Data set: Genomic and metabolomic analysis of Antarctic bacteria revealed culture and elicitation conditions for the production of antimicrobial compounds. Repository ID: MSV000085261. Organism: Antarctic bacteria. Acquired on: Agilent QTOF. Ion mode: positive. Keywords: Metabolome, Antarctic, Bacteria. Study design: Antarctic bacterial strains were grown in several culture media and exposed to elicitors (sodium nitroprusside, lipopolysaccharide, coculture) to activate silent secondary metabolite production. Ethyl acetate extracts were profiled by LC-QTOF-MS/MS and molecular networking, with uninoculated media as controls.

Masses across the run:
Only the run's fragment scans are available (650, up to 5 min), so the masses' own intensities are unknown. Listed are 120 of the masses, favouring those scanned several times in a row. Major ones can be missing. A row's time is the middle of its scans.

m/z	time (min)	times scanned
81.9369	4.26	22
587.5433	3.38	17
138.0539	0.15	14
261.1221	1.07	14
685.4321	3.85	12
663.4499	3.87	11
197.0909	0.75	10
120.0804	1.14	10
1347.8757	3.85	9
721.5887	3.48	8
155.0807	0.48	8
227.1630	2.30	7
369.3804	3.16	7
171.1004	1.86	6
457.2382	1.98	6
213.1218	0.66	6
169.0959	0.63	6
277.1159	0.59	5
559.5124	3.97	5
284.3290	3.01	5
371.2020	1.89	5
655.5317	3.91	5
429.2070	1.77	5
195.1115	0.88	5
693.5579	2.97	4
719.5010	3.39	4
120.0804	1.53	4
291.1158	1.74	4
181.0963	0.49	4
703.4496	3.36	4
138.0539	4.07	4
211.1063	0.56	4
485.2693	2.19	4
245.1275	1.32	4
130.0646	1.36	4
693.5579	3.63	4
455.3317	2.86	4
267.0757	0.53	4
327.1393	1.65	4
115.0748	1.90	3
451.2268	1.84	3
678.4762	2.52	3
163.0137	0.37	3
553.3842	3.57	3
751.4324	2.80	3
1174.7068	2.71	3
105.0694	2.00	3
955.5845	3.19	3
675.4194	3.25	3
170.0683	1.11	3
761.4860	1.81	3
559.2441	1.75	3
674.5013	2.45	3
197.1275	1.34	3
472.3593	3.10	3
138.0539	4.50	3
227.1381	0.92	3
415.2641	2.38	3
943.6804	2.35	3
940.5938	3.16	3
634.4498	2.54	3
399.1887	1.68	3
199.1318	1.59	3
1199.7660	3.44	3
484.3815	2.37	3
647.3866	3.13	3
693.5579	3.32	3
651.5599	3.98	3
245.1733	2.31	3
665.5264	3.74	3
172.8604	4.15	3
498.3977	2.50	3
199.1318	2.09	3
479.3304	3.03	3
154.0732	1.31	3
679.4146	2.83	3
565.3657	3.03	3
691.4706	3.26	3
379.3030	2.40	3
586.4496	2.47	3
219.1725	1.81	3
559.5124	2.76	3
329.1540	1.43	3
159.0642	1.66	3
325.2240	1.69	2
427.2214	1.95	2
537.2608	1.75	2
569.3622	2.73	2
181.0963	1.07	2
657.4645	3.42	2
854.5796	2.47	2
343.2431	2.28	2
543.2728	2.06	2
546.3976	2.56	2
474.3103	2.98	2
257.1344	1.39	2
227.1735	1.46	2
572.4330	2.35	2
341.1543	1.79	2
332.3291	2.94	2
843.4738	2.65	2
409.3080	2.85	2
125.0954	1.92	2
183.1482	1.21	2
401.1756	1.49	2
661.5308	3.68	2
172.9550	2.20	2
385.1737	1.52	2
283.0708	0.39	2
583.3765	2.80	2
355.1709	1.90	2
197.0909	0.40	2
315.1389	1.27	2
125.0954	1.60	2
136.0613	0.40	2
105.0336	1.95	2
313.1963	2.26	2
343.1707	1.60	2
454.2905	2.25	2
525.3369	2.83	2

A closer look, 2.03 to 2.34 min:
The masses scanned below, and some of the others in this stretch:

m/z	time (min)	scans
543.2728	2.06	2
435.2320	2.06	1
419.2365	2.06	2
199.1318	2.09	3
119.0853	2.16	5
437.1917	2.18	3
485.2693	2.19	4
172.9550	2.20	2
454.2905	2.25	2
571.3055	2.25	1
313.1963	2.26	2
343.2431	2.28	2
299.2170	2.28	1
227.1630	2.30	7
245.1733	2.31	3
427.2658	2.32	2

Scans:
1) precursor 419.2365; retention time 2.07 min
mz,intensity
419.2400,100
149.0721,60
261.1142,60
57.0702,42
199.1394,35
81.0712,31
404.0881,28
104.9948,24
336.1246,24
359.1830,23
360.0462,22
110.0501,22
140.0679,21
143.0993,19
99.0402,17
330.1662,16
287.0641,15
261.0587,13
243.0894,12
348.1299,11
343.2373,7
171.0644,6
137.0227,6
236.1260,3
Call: Fragments with one fitting formula: 81.0712 C6H9+, 57.0702 C4H9+. No formula scored well. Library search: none.

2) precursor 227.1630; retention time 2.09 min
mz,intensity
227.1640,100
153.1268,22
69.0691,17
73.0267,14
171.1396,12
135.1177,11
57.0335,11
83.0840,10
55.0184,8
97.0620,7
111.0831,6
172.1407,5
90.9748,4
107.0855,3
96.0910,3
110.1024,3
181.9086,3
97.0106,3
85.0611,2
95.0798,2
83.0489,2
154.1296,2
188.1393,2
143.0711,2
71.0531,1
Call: Composition C13H23O3+; not identified further.
Structure candidates for C13H22O3 [M+H]+, most likely first: 0.24 oxiran-2-ylmethyl dec-2-enoate, CCCCCCCC=CC(=O)OCC1CO1 | 0.76 not listed

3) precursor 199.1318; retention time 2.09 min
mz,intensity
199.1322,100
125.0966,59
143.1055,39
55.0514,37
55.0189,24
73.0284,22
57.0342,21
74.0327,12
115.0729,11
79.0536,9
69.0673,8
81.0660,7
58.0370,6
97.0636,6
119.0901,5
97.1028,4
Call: Composition C11H19O3+; not identified further.

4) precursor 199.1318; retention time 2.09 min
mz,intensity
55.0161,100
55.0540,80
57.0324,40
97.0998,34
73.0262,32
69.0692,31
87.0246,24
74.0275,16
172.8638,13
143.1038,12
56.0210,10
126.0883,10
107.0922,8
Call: Ion formula probably C11H19O3+.

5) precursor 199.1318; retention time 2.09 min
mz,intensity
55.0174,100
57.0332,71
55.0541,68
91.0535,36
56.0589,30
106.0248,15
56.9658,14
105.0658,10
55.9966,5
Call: Ion formula probably C11H19O3+.

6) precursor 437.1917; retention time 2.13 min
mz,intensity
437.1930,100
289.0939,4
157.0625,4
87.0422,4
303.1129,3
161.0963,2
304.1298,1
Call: Ion formula probably C24H30NaO6+. This ion alone may not settle the call.

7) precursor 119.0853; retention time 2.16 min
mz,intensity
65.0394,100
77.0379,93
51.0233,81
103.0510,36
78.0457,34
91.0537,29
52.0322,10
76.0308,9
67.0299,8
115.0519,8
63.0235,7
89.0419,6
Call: Composition C9H11+; not identified further.

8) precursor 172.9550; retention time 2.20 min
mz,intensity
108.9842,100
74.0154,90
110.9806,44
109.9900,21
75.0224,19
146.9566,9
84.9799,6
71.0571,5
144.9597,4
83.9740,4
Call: Ion formula probably C7H3Cl2O+.
Structure candidates for C7H4Cl2O2 [M+H-H2O]+, most likely first: 0.45 2,6-dichlorobenzoic acid, O=C(O)c1c(Cl)cccc1Cl | 0.55 not listed

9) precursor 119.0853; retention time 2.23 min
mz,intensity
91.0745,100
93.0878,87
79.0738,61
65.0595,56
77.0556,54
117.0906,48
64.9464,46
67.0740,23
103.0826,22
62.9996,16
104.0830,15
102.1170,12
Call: Ion formula probably C9H11+. This scan alone may not settle the call.

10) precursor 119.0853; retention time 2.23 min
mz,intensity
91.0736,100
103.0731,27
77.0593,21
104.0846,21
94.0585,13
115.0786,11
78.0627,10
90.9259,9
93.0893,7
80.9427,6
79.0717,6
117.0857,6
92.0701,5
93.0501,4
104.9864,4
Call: Ion formula probably C9H11+. This scan alone may not settle the call. Much of the strong signal is not assigned to this ion.

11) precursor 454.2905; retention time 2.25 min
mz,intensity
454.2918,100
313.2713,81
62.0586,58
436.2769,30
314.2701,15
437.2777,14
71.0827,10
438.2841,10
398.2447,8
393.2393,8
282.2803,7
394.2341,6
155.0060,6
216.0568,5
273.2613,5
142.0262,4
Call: lysophosphatidylethanolamine; LPE 16:0; C21H44NO7P; [M+H]+.

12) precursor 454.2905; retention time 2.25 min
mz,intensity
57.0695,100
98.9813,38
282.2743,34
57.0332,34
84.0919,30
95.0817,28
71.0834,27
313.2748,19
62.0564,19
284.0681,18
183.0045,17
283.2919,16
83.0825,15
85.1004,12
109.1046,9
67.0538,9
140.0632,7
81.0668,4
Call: Mass differences fit C2H8NO4P to 313.2748. Ion formula probably C21H45NO7P+. This scan alone may not settle the call.

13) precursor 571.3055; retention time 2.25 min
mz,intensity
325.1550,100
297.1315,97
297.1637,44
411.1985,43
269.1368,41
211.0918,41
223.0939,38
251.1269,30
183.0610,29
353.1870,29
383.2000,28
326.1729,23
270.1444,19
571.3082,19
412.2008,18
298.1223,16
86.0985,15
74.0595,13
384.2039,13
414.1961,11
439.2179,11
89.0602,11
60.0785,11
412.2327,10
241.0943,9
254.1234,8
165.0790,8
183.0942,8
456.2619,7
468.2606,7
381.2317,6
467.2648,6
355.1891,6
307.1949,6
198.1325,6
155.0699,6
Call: Fragments with one fitting formula: 89.0602 C4H9O2+, 74.0595 C3H8NO+. No formula scored well. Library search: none.

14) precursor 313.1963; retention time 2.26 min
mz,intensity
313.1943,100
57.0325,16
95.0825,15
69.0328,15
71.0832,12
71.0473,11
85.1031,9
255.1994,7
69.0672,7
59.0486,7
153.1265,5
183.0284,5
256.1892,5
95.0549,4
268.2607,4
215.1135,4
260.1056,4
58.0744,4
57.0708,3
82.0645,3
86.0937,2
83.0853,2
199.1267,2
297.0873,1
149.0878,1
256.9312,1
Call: Fragments with one fitting formula: 83.0853 C6H11+, 59.0486 C3H7O+, 57.0708 C4H9+, 57.0325 C3H5O+. No formula scored well. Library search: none.

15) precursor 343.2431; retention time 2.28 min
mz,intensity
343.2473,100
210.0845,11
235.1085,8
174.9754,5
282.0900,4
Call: Ion formula probably C17H36NaO5+. This ion alone may not settle the call.

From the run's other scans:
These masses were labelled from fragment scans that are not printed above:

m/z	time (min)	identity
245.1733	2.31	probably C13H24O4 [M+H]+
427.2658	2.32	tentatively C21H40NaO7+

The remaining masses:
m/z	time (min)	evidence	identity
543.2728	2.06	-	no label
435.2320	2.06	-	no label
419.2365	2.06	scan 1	no label
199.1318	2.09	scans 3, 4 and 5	C11H19O3+
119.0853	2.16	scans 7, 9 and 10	C9H11+
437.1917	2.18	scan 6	tentatively C24H30NaO6+
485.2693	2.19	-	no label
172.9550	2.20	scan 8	tentatively C7H3Cl2O+
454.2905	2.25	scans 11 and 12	LPE 16:0, C21H44NO7P [M+H]+
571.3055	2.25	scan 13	no label
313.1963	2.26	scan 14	no label
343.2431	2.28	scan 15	tentatively C17H36NaO5+
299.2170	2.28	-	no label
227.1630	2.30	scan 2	C13H23O3+